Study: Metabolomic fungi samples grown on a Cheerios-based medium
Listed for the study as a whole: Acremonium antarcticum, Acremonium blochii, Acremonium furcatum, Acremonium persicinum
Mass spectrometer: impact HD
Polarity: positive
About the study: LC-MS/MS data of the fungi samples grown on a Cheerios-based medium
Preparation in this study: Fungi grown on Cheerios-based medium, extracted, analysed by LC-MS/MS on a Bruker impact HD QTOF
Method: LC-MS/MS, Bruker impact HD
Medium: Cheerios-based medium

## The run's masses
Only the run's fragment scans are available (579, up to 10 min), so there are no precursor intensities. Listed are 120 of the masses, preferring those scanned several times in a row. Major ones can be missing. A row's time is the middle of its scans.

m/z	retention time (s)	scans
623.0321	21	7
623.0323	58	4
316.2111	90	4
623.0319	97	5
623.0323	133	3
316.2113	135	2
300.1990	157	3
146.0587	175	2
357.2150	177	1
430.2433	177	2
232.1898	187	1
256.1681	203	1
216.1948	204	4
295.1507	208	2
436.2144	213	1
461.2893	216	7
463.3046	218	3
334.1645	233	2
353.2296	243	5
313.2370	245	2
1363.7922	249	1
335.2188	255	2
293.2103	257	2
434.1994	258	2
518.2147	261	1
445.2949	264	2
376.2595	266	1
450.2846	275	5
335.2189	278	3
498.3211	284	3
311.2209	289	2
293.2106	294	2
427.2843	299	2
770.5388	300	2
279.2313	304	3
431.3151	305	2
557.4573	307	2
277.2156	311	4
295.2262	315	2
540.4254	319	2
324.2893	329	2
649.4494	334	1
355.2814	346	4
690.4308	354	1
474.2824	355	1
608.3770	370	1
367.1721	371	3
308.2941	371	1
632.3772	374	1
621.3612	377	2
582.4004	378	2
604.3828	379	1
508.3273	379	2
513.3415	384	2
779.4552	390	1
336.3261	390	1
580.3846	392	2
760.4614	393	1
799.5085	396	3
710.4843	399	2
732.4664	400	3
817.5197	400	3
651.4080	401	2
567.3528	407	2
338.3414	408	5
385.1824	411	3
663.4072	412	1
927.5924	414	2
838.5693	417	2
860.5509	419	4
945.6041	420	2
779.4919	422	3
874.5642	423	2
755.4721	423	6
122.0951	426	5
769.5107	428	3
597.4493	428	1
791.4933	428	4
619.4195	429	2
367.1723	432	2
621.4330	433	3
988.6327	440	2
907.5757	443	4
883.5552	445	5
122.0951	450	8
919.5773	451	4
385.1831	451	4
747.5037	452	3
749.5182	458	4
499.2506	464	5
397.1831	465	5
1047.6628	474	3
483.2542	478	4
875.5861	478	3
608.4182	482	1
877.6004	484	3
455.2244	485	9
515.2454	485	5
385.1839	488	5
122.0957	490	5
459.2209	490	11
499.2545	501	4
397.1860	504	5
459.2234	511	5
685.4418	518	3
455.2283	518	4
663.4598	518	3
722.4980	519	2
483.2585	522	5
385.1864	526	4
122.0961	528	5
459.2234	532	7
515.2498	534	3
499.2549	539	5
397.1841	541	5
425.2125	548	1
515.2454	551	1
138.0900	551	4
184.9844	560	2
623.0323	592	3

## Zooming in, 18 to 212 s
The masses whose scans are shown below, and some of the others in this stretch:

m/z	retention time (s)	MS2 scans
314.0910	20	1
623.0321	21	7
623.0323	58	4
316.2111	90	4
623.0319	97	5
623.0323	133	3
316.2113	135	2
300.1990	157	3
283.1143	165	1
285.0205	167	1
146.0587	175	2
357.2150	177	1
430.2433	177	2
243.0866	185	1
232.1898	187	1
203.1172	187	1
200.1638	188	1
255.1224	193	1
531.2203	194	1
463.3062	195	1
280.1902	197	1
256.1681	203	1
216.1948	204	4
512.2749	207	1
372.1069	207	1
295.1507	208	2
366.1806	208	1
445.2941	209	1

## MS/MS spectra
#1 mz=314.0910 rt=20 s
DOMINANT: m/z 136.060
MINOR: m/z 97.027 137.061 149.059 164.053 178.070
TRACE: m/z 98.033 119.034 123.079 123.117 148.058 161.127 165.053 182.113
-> Neutral formula C11H15N5O4S ([M+H]+); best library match 5'-Deoxy-5'-(methylsulfinyl)adenosine, SMILES CS(=O)CC1OC(n2cnc3c(N)ncnc32)C(O)C1O.
Fragment ions: 178.070 C7H8N5O+ loss of C4H8O3S | 148.058 C5H10NO4+ loss of C6H6N4S | 136.060 C5H6N5+ protonated adenine | 119.034 C5H3N4+ loss of C6H13NO4S | 97.027 C5H5O2+

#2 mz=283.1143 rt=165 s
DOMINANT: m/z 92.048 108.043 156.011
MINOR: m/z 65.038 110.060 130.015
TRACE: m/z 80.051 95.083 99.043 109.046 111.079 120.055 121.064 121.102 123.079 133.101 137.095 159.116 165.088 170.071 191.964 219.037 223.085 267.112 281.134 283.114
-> By mass alone: 110.060 C6H8NO+, 92.048 C6H6N+, 65.038 C5H5+.

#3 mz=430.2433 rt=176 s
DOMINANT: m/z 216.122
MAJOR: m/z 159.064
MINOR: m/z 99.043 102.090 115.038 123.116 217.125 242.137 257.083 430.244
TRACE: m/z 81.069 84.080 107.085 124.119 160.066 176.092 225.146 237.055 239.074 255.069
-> [M+H]+ of C21H35NO8, probably COC(=O)CCC(=O)OCCN1C(C)(C)CC(OC(=O)CCC(=O)OC)CC1(C)C. Class: Carboxylic acids and derivatives.
Possible structures for C21H35NO8 [M+H]+ (probability): COC(=O)CCC(=O)OCCN1C(C)(C)CC(OC(=O)CCC(=O)OC)CC1(C)C (0.78) | other (0.22)
Fragment ions: 430.244 C21H36NO8+ precursor | 242.137 C12H20NO4+ loss of C9H16O4 | 225.146 C13H21O3+ | 216.122 C10H18NO4+ | 159.064 C7H11O4+ (piece *CCOC(=O)CCC(=O)OC) | 123.116 C9H15+ | 115.038 C5H7O3+ (piece *C(=O)CCC(=O)OC) | 102.090 C5H12NO+ | 99.043 C5H7O2+ | 81.069 C6H9+

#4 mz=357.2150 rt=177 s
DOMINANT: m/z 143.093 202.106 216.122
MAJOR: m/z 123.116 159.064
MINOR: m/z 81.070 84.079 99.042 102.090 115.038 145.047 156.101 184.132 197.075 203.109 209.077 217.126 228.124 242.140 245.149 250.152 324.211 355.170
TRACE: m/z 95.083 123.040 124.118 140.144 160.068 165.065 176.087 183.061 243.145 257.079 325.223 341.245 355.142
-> Probably not a sample metabolite as such: magnesium adduct ion, MgC17H34N2O2Cl+.

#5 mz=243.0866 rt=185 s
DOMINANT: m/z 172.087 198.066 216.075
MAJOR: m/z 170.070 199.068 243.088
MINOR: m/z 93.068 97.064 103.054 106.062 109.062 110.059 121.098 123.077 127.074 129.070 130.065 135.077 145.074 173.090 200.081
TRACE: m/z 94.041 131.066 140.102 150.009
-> [M+H]+ of C12H10N4O2: lumichrome, Cc1cc2nc3[nH]c(=O)[nH]c(=O)c3nc2cc1C.

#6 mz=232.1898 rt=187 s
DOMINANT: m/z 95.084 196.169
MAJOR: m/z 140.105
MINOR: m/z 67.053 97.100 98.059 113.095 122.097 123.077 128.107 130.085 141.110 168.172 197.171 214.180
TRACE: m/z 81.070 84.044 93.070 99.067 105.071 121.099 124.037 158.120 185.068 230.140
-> Tentative composition C12H26NO3+.

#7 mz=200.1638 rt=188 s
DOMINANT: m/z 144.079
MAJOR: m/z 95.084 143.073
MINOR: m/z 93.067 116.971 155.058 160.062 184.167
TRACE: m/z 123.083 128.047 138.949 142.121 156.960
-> Tentative composition C11H22NO2+. Much of the strong signal is not assigned to this ion.

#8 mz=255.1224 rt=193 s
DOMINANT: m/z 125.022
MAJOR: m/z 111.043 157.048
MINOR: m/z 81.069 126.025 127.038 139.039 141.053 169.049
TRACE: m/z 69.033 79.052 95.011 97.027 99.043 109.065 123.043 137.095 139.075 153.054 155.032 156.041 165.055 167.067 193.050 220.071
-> Ion C13H19O5+, likely [M+H]+ of C13H18O5; structure open.
Possible structures for C13H18O5 [M+H]+ (probability): 6-[(E,1S,2R)-1,2-dihydroxyhept-5-enyl]-4-methoxypyran-2-one, CC=CCCC(O)C(O)c1cc(OC)cc(=O)o1 (0.39) | other (0.61)
Fragment ions: 157.048 C7H9O4+ loss of C6H10O | 141.053 C7H9O3+ loss of C6H10O2 | 139.039 C7H7O3+ loss of C6H12O2 | 127.038 C6H7O3+ loss of C7H12O2 | 125.022 C6H5O3+ loss of C7H14O2 | 111.043 C6H7O2+ loss of C7H12O3 | 99.043 C5H7O2+ loss of C8H12O3 | 81.069 C6H9+ loss of C7H10O5 | 69.033 C4H5O+ loss of C9H14O4

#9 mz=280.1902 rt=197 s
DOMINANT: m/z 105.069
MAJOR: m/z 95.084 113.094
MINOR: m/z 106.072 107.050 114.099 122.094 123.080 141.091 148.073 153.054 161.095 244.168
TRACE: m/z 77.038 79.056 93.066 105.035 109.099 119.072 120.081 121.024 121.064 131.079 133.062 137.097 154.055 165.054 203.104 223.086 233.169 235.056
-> Ion C16H26NO3+, likely [M+H]+ of C16H25NO3; structure open.
Fragment ions: 244.168 C16H22NO+ loss of 2 H2O | 203.104 C13H15O2+ | 161.095 C11H13O+ loss of C5H13NO2 | 148.073 C9H10NO+ loss of C7H16O2 | 122.094 C8H12N+ loss of C8H14O3 | 105.069 C8H9+ loss of C8H17NO3 | 95.084 C7H11+ loss of C9H15NO3

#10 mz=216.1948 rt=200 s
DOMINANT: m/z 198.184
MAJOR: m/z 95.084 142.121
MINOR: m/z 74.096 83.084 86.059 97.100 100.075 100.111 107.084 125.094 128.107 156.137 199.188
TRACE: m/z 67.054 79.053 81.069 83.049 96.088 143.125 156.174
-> Composition C12H26NO2+; not identified further. Class: Fatty Acyls.
Fragment ions: 198.184 C12H24NO+ loss of H2O | 156.137 C9H18NO+ loss of C3H8O | 142.121 C8H16NO+ loss of C4H10O | 128.107 C7H14NO+ loss of C5H12O | 107.084 C8H11+ | 100.111 C6H14N+ loss of C6H12O2 | 100.075 C5H10NO+ loss of C7H16O | 97.100 C7H13+ loss of C5H13NO2 | 95.084 C7H11+ | 86.059 C4H8NO+ loss of C8H18O | 83.084 C6H11+ loss of C6H15NO2 | 81.069 C6H9+ | 74.096 C4H12N+ loss of C8H14O2

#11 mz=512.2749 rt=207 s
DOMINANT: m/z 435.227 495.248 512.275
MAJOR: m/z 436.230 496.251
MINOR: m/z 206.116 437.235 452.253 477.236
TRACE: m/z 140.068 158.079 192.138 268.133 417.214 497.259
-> Ranked ion formulas (unconfirmed): C26H43NO7P+ 0.15.

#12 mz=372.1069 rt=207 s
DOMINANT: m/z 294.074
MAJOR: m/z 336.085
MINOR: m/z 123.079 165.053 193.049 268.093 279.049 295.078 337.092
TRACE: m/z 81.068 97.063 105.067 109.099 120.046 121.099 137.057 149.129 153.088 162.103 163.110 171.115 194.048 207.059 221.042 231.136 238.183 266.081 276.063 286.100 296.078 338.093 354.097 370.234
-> Tentative composition C19H18NO7+.
Possible structures for C19H17NO7 [M+H]+ (probability): COc1ccc2c(c1OC)C(=O)OC2Nc1cc2c(cc1C(C)=O)OCO2 (0.38) | other (0.62)
Fragment ions: 336.085 C19H14NO5+ loss of 2 H2O | 294.074 C17H12NO4+ loss of C2H6O3 | 268.093 C16H14NO3+ loss of C3H4O4 | 193.049 C10H9O4+ loss of C9H9NO3 | 165.053 C9H9O3+ | 81.068 C6H9+

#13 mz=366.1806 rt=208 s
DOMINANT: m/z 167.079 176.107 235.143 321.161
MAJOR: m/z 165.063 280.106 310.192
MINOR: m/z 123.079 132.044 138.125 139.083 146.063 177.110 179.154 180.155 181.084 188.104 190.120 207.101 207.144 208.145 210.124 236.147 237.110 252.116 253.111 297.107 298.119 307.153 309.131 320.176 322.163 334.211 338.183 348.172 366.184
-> Composition C21H24N3O3+; not identified further. A better scan would help confirm this.

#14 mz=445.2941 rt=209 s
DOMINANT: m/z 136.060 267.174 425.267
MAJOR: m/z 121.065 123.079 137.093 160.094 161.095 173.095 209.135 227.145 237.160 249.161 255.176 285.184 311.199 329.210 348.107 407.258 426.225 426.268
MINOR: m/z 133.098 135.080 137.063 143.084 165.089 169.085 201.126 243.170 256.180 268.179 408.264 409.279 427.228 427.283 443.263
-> Tentative composition C27H41O5+.

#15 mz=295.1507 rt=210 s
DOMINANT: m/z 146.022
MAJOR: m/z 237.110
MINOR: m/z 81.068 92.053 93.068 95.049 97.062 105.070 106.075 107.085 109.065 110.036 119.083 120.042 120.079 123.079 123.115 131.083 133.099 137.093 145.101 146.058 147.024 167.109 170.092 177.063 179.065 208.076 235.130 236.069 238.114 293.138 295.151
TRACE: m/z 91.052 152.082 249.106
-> By mass alone: 145.101 C11H13+, 133.099 C10H13+, 123.115 C9H15+, 120.079 C8H10N+, 119.083 C9H11+, 109.065 C7H9O+, 107.085 C8H11+, 95.049 C6H7O+, 81.068 C6H9+.

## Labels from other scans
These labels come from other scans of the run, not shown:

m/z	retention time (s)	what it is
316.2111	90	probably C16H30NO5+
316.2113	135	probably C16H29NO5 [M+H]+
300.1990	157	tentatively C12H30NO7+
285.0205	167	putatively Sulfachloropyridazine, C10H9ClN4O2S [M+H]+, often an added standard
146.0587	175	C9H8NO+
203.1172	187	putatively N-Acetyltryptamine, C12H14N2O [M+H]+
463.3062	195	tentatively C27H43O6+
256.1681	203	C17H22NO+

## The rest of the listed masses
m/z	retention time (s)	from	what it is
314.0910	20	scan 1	putatively 5'-Deoxy-5'-(methylsulfinyl)adenosine, C11H15N5O4S [M+H]+
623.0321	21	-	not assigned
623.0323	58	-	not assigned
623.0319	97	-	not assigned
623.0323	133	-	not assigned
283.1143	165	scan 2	not assigned
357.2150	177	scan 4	probably a magnesium adduct ion
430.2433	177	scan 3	likely COC(=O)CCC(=O)OCCN1C(C)(C)CC(OC(=O)CCC(=O)OC)CC1(C)C, C21H35NO8 [M+H]+, usually a lab contaminant
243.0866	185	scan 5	likely lumichrome, C12H10N4O2 [M+H]+
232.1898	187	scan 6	tentatively C12H26NO3+
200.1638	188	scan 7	tentatively C11H22NO2+ (the spectrum may be mixed)
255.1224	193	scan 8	probably C13H18O5 [M+H]+
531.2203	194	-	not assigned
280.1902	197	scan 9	probably C16H25NO3 [M+H]+
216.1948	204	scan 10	C12H26NO2+
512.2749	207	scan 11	not assigned
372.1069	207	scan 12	tentatively C19H18NO7+
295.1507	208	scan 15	not assigned
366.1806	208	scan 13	probably C21H24N3O3+
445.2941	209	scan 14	tentatively C27H41O5+